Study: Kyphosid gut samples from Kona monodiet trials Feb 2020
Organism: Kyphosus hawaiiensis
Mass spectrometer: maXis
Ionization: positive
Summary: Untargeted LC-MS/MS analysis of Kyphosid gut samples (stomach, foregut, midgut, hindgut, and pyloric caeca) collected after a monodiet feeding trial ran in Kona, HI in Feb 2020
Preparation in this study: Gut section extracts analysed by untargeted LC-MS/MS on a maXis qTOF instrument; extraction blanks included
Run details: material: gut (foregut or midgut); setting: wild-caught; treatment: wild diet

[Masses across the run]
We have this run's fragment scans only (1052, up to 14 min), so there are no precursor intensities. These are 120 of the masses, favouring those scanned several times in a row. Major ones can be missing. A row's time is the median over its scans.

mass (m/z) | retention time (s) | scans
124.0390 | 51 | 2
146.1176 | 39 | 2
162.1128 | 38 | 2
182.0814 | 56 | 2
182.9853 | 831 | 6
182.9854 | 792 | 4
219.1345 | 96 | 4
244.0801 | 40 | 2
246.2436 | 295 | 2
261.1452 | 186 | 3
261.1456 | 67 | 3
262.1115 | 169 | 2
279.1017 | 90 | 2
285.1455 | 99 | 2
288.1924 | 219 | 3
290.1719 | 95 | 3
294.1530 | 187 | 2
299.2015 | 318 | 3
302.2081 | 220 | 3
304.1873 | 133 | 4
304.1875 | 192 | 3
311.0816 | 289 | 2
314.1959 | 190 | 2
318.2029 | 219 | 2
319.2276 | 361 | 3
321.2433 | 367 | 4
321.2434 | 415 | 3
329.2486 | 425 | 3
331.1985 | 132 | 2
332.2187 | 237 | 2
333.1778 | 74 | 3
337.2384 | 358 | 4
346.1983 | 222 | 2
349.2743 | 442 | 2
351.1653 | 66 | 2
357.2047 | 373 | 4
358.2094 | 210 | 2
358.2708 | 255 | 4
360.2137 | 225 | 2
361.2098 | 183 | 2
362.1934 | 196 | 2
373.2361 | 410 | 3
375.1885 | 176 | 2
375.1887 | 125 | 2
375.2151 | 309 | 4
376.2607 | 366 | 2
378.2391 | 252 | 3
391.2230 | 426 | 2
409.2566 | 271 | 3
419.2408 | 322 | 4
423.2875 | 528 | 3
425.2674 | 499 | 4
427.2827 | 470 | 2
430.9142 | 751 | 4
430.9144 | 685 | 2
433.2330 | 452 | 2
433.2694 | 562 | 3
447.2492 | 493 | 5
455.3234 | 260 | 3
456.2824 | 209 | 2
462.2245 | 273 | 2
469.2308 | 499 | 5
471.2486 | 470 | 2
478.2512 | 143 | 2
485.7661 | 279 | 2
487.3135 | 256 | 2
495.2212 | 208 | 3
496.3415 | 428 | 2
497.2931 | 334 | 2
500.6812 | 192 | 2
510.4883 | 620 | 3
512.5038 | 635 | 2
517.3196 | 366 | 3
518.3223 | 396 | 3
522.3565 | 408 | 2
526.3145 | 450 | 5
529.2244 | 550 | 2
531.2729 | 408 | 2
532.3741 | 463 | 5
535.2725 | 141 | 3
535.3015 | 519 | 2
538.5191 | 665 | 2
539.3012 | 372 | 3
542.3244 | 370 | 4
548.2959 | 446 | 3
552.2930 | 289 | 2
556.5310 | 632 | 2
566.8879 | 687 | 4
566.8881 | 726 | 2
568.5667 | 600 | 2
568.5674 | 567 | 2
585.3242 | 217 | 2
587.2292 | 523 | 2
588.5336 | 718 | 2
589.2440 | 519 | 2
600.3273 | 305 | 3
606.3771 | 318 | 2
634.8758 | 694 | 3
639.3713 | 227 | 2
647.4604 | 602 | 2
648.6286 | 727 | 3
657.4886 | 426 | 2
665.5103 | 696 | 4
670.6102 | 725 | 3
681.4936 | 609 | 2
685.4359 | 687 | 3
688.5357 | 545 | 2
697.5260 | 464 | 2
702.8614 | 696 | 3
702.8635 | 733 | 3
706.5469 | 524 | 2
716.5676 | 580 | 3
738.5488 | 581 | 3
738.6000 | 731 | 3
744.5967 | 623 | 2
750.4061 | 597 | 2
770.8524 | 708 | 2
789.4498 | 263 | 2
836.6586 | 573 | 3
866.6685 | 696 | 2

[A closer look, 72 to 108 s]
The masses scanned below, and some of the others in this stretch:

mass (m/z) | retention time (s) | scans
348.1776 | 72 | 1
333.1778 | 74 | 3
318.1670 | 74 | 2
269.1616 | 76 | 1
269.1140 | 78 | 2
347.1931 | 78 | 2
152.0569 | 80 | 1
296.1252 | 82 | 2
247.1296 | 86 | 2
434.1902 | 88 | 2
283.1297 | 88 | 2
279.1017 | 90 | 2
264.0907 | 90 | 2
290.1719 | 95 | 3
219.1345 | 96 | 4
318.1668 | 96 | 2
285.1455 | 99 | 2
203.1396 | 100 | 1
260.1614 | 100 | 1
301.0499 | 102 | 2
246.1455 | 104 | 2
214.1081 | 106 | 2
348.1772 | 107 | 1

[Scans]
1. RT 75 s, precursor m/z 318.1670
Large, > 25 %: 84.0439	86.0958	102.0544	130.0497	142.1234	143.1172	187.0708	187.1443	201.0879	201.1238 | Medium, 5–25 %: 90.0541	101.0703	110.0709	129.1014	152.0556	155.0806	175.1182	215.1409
Peaks explained: 187.1443 C9H19N2O2+, 143.1172 C7H15N2O+, 130.0497 C5H8NO3+, 102.0544 C4H8NO2+, 86.0958 C5H12N+, 84.0439 C4H6NO+. Ion C13H24N3O6+, likely [M+H]+ of C13H23N3O6; structure open.

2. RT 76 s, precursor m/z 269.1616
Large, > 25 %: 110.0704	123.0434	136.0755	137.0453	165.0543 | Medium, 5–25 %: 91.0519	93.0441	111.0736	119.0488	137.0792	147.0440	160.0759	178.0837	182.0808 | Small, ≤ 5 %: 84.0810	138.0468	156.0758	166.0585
Fragments: 165.0543 C9H9O3+, 137.0453 C5H5N4O+, 136.0755 C8H10NO+, 123.0434 C7H7O2+, 119.0488 C8H7O+, 110.0704 C5H8N3+. Ion C12H21N4O3+, likely [M+H]+ of C12H20N4O3; structure open. Class: Carboxylic acids and derivatives.

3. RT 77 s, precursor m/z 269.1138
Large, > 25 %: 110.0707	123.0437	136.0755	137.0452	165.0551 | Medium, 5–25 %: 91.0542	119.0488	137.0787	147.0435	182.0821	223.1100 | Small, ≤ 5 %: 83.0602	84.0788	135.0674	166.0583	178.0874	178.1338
Fragments: 165.0551 C9H9O3+, 136.0755 C8H10NO+, 123.0437 C7H7O2+, 119.0488 C8H7O+. Tentatively Ser-Tyr, NC(CO)C(=O)NC(Cc1ccc(O)cc1)C(=O)O or a related isomer (C12H16N2O5, [M+H]+).

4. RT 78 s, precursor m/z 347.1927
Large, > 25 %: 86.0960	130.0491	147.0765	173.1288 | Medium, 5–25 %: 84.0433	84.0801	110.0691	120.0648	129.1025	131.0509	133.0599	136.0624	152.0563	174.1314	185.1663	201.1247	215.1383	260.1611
Ion C14H27N4O6+, likely [M+H]+ of C14H26N4O6; structure open.

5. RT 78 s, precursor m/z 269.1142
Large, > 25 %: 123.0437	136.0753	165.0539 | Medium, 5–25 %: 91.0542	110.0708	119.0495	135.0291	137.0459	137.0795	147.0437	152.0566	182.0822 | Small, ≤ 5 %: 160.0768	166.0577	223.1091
Assigned product ions: 165.0539 C9H9O3+, 147.0437 C9H7O2+, 136.0753 C8H10NO+, 123.0437 C7H7O2+, 119.0495 C8H7O+, 91.0542 C7H7+. Tentative: Ser-Tyr (C12H16N2O5, [M+H]+), NC(CO)C(=O)NC(Cc1ccc(O)cc1)C(=O)O, or a close isomer.

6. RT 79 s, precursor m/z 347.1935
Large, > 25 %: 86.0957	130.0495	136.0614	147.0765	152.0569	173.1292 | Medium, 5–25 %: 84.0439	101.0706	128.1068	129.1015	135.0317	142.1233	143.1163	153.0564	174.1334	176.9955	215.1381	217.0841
Ion C14H27N4O6+, likely [M+H]+ of C14H26N4O6; structure open. A better scan would help confirm this.

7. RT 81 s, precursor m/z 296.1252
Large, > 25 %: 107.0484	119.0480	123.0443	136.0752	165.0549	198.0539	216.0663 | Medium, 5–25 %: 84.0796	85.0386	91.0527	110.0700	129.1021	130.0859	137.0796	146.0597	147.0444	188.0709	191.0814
Fragments: 198.0539 C12H8NO2+, 165.0549 C9H9O3+, 136.0752 C8H10NO+, 107.0484 C7H7O+. Tentatively Asparaginyl-Tyrosine, NC(=O)CC(N)C(=O)NC(Cc1ccc(O)cc1)C(=O)O or a related isomer (C13H17N3O5, [M+H]+).

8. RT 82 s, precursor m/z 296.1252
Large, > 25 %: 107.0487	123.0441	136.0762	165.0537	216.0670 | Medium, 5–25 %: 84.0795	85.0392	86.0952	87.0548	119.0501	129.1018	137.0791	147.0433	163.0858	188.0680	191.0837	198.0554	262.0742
Peaks explained: 165.0537 C9H9O3+, 136.0762 C8H10NO+, 123.0441 C7H7O2+, 107.0487 C7H7O+. Tentatively Asparaginyl-Tyrosine, NC(=O)CC(N)C(=O)NC(Cc1ccc(O)cc1)C(=O)O or a related isomer (C13H17N3O5, [M+H]+).

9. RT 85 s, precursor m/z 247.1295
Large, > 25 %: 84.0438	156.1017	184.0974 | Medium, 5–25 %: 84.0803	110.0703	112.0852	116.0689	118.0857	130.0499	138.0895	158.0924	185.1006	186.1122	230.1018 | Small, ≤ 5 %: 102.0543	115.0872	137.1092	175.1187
Peaks explained: 184.0974 C9H14NO3+, 156.1017 C8H14NO2+, 130.0499 C5H8NO3+, 84.0438 C4H6NO+. Ion C10H19N2O5+, likely [M+H]+ of C10H18N2O5; structure open.
Chance of each structure for C10H18N2O5 [M+H]+:
gamma-glutamylvaline, CC(C)C(NC(=O)CCC(N)C(=O)O)C(=O)O (0.45)
2-amino-5-[[(1S)-1-carboxybutyl]amino]-5-oxopentanoic acid, CCCC(NC(=O)CCC(N)C(=O)O)C(=O)O (0.05)
not listed (0.50)

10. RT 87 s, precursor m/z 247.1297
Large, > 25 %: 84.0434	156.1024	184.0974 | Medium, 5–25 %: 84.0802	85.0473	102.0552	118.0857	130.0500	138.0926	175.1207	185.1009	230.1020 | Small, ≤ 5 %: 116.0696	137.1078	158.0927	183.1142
Fragment formulas: 184.0974 C9H14NO3+, 84.0434 C4H6NO+. Ion C10H19N2O5+, likely [M+H]+ of C10H18N2O5; structure open.
Chance of each structure for C10H18N2O5 [M+H]+:
gamma-glutamylvaline, CC(C)C(NC(=O)CCC(N)C(=O)O)C(=O)O (0.45)
2-amino-5-[[(1S)-1-carboxybutyl]amino]-5-oxopentanoic acid, CCCC(NC(=O)CCC(N)C(=O)O)C(=O)O (0.05)
not listed (0.50)

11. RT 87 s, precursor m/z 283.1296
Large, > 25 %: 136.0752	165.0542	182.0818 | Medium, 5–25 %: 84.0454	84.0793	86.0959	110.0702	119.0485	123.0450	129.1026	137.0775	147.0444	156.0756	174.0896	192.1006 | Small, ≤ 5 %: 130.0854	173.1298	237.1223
Fragments: 165.0542 C9H9O3+, 136.0752 C8H10NO+. Tentatively Thr-Tyr, CC(O)C(N)C(=O)NC(Cc1ccc(O)cc1)C(=O)O or a related isomer (C13H18N2O5, [M+H]+).

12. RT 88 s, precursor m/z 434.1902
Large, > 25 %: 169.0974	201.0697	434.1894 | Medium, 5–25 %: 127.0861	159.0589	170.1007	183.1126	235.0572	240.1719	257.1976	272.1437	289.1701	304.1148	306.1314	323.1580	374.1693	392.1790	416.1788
Losses from the precursor: H2O to 416.1788, C2H2O to 392.1790. Ion C17H32N5O4S2+, likely [M+H]+ of C17H31N5O4S2; structure open. A better scan would help confirm this.

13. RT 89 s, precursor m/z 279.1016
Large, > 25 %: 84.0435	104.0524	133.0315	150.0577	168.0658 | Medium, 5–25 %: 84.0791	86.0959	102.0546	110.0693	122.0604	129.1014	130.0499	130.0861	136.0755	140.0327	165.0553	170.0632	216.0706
Assigned product ions: 150.0577 C5H12NO2S+, 133.0315 C5H9O2S+, 104.0524 C4H10NS+, 84.0435 C4H6NO+. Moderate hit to gamma-Glutamylmethionine, CSCCC(N=C(O)CCC(N)C(=O)O)C(=O)O; C10H18N2O5S as [M+H]+. The formula is firmer than the structure.

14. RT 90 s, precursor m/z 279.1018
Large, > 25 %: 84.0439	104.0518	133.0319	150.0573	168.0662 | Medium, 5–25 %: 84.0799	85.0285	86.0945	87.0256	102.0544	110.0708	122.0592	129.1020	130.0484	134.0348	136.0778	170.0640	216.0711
Assigned product ions: 150.0573 C5H12NO2S+, 133.0319 C5H9O2S+, 104.0518 C4H10NS+, 84.0439 C4H6NO+. C10H18N2O5S, [M+H]+: gamma-Glutamylmethionine or an isomer (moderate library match). CSCCC(N=C(O)CCC(N)C(=O)O)C(=O)O

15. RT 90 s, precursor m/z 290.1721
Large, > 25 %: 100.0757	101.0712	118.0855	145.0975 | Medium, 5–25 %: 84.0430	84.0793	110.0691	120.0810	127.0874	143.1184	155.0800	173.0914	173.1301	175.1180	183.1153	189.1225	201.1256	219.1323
Assigned product ions: 145.0975 C6H13N2O2+, 118.0855 C5H12NO2+, 100.0757 C5H10NO+. Ion C12H24N3O5+, likely [M+H]+ of C12H23N3O5; structure open.
Chance of each structure for C12H23N3O5 [M+H]+:
Thr-Ala-Val, CC(NC(=O)C(N)C(C)O)C(=O)NC(C(=O)O)C(C)C (0.52)
not listed (0.48)

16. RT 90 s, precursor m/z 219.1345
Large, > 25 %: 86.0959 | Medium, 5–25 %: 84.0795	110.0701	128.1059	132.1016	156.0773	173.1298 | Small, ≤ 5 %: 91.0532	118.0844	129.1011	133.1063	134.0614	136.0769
Fragment formulas: 132.1016 C6H14NO2+, 128.1059 C7H14NO+, 91.0532 C7H7+, 86.0959 C5H12N+. Ion C9H19N2O4+, likely [M+H]+ of C9H18N2O4; structure open. Class: Carboxylic acids and derivatives.

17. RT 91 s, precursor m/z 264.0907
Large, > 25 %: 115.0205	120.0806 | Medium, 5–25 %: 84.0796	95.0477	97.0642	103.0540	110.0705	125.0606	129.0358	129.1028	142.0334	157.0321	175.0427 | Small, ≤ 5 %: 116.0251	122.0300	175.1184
Low-mass fragments fit 120.0806 C8H10N+, 110.0705 C5H8N3+, 103.0540 C8H7+, 84.0796 C5H10N+. Often a marker: 120.0806 (phenylalanine immonium); isomers are possible. Formula candidates: C10H18NO5S+, score 0.45.

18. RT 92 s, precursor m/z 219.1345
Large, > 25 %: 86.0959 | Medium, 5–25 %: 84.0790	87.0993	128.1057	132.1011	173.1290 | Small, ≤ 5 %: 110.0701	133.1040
Assigned ions: 132.1011 C6H14NO2+, 86.0959 C5H12N+. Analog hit: Gly-Leu | CC(C)CC(NC(=O)CN)C(=O)O | [M+H]+ | delta +30.0106 | +CH2O. So [M+H]+ of C9H18N2O4. The formula is firmer than the structure.

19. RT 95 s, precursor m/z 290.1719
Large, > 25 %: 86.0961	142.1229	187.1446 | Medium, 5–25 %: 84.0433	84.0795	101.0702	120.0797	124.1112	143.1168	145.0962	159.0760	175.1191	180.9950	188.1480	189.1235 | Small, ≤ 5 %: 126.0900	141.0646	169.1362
Peaks explained: 187.1446 C9H19N2O2+, 142.1229 C8H16NO+, 124.1112 C8H14N+, 120.0797 C8H10N+, 101.0702 C4H9N2O+, 86.0961 C5H12N+. Ion C12H24N3O5+, likely [M+H]+ of C12H23N3O5; structure open.
Chance of each structure for C12H23N3O5 [M+H]+:
Thr-Ile-Gly, CCC(C)C(NC(=O)C(N)C(C)O)C(=O)NCC(=O)O (0.07)
Thr-Leu-Gly, CC(C)CC(NC(=O)C(N)C(C)O)C(=O)NCC(=O)O (0.05)
not listed (0.88)

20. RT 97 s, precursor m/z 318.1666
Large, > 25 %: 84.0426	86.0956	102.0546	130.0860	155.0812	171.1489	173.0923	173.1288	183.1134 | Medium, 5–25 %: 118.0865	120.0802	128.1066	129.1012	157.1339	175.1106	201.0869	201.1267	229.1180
Assigned product ions: 173.1288 C8H17N2O2+, 102.0546 C4H8NO2+, 86.0956 C5H12N+. Ion C13H24N3O6+, likely [M+H]+ of C13H23N3O6; structure open.
Chance of each structure for C13H23N3O6 [M+H]+:
Glu-Ala-Val, CC(NC(=O)C(N)CCC(=O)O)C(=O)NC(C(=O)O)C(C)C (0.12)
Ala-Glu-Val, CC(N)C(=O)NC(CCC(=O)O)C(=O)NC(C(=O)O)C(C)C (0.03)
not listed (0.85)

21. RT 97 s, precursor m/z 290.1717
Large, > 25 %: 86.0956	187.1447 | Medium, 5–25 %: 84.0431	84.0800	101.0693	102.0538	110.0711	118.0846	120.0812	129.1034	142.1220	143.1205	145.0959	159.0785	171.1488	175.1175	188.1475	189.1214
Fragments: 142.1220 C8H16NO+, 120.0812 C8H10N+, 86.0956 C5H12N+. Ion C12H24N3O5+, likely [M+H]+ of C12H23N3O5; structure open.
Chance of each structure for C12H23N3O5 [M+H]+:
Thr-Ile-Gly, CCC(C)C(NC(=O)C(N)C(C)O)C(=O)NCC(=O)O (0.07)
Thr-Leu-Gly, CC(C)CC(NC(=O)C(N)C(C)O)C(=O)NCC(=O)O (0.05)
not listed (0.88)

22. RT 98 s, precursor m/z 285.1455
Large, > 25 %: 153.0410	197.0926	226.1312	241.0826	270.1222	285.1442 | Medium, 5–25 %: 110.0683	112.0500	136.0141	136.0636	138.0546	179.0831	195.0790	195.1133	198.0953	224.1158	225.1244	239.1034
Losses: C4H8O2 (C4H8O2) to 197.0926. [M+H]+ of C13H20N2O5. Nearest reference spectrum Palythene, C1C(=NCC(=O)O)C(OC)=C(NC=CC)CC1(O)CO; the fit is partial, so an isomer is as likely. Alternative with the same formula: CCC=NC1=C(OC)C(=NCC(=O)O)CC(O)(CO)C1.

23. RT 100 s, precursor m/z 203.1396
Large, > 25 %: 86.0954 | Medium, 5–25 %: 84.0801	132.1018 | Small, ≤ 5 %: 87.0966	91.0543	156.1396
Assigned product ions: 132.1018 C6H14NO2+, 86.0954 C5H12N+, 84.0801 C5H10N+. Ion C9H19N2O3+, likely [M+H]+ of C9H18N2O3; structure open.
Chance of each structure for C9H18N2O3 [M+H]+:
Ala-Ile, CCC(C)C(NC(=O)C(C)N)C(=O)O (0.12)
Ala-Leu, CC(C)CC(NC(=O)C(C)N)C(=O)O (0.04)
not listed (0.84)

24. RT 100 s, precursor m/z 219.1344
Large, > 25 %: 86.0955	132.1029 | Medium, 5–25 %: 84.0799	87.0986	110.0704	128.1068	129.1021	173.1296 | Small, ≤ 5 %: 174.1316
Fragments: 128.1068 C7H14NO+, 86.0955 C5H12N+. Ion C9H19N2O4+, likely [M+H]+ of C9H18N2O4; structure open.

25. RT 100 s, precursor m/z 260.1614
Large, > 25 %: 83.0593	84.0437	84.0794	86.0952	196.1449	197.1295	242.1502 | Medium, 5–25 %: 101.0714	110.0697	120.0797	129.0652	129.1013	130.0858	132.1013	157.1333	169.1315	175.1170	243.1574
Peaks explained: 242.1502 C11H20N3O3+, 86.0952 C5H12N+, 84.0437 C4H6NO+. Ion C11H22N3O4+, likely [M+H]+ of C11H21N3O4; structure open. Class: Carboxylic acids and derivatives.
Chance of each structure for C11H21N3O4 [M+H]+:
Gln-Ile, CCC(C)C(NC(=O)C(N)CCC(N)=O)C(=O)O (0.10)
Gln-Leu, CC(C)CC(NC(=O)C(N)CCC(N)=O)C(=O)O (0.06)
not listed (0.84)

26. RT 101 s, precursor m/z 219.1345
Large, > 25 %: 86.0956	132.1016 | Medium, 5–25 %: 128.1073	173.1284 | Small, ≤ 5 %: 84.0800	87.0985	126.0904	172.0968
Peaks explained: 173.1284 C8H17N2O2+, 132.1016 C6H14NO2+, 86.0956 C5H12N+. Ion C9H19N2O4+, likely [M+H]+ of C9H18N2O4; structure open.

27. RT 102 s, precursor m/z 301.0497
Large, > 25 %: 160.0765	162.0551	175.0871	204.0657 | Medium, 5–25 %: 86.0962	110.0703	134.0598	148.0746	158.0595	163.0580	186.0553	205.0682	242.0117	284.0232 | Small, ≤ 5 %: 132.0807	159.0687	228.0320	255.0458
Fragments: 204.0657 C11H10NO3+, 175.0871 C10H11N2O+, 162.0551 C9H8NO2+, 134.0598 C8H8NO+. Ion C11H13N2O6S+, likely [M+H]+ of C11H12N2O6S; structure open.
Chance of each structure for C11H12N2O6S [M+H]+:
NC(Cc1c[nH]c2ccc(OS(=O)(=O)O)cc12)C(=O)O (in silico) (0.07)
NC(Cc1c[nH]c2cc(OS(=O)(=O)O)ccc12)C(=O)O (in silico) (0.06)
not listed (0.87)

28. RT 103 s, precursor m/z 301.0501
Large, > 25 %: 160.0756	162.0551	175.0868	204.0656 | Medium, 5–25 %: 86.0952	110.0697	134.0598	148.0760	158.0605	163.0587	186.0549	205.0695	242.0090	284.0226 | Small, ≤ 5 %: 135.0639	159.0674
Fragments: 284.0226 C11H10NO6S+, 204.0656 C11H10NO3+, 175.0868 C10H11N2O+, 162.0551 C9H8NO2+, 160.0756 C10H10NO+, 134.0598 C8H8NO+. Ion C11H13N2O6S+, likely [M+H]+ of C11H12N2O6S; structure open.
Chance of each structure for C11H12N2O6S [M+H]+:
NC(Cc1c[nH]c2ccc(OS(=O)(=O)O)cc12)C(=O)O (in silico) (0.07)
NC(Cc1c[nH]c2cc(OS(=O)(=O)O)ccc12)C(=O)O (in silico) (0.06)
not listed (0.87)

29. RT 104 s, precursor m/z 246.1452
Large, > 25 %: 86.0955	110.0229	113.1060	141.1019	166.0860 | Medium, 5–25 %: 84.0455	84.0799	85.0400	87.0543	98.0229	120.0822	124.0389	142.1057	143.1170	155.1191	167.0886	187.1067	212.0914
Fragments: 141.1019 C7H13N2O+, 110.0229 C5H4NO2+. Tentatively Asn-Leu, CC(C)CC(NC(=O)C(N)CC(N)=O)C(=O)O or a related isomer (C10H19N3O4, [M+H]+).

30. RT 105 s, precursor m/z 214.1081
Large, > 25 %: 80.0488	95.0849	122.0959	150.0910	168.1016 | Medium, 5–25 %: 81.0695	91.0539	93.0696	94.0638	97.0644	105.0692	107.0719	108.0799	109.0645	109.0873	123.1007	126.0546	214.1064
Fragments: 168.1016 C9H14NO2+, 150.0910 C9H12NO+, 122.0959 C8H12N+. [M+H]+ of C10H15NO4. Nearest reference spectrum kainic acid, C=C(C)C1CNC(C(=O)O)C1CC(=O)O; the fit is partial, so an isomer is as likely.

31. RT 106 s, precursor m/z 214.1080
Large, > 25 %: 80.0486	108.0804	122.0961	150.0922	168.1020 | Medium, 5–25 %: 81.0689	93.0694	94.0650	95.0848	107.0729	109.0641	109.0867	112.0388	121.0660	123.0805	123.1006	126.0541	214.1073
Neutral losses: CH2O2 (formic acid (or H2O + CO)) to 168.1020. [M+H]+ of C10H15NO4. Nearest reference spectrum kainic acid, O=C(O)CC1C(C(=C)C)CNC1C(=O)O; the fit is partial, so an isomer is as likely.

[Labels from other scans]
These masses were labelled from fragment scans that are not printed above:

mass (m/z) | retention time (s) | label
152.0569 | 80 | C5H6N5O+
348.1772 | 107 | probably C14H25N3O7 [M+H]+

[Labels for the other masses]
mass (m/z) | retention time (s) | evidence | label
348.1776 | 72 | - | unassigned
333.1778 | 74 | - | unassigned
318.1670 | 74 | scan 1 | probably C13H23N3O6 [M+H]+
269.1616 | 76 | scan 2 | probably C12H20N4O3 [M+H]+
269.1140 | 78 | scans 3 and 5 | tentatively Ser-Tyr or an isomer, C12H16N2O5 [M+H]+
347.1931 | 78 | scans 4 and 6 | probably C14H26N4O6 [M+H]+
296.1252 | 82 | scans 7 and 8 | tentatively Asparaginyl-Tyrosine or an isomer, C13H17N3O5 [M+H]+
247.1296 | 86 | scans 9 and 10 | probably C10H18N2O5 [M+H]+
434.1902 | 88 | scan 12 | probably C17H31N5O4S2 [M+H]+
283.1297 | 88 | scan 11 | tentatively Thr-Tyr or an isomer, C13H18N2O5 [M+H]+
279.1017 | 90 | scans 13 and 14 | tentatively gamma-Glutamylmethionine or an isomer, C10H18N2O5S [M+H]+
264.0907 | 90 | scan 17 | unassigned
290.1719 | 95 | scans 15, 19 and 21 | probably C12H23N3O5 [M+H]+
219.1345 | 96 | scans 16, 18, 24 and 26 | probably C9H18N2O4 [M+H]+
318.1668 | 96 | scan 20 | probably C13H23N3O6 [M+H]+
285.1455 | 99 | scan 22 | tentatively Palythene or an isomer, C13H20N2O5 [M+H]+
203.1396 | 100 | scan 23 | probably C9H18N2O3 [M+H]+
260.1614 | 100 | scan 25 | probably C11H21N3O4 [M+H]+
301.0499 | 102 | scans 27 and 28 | probably C11H12N2O6S [M+H]+
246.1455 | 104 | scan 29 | tentatively Asn-Leu or an isomer, C10H19N3O4 [M+H]+
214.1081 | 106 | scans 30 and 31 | tentatively kainic acid or an isomer, C10H15NO4 [M+H]+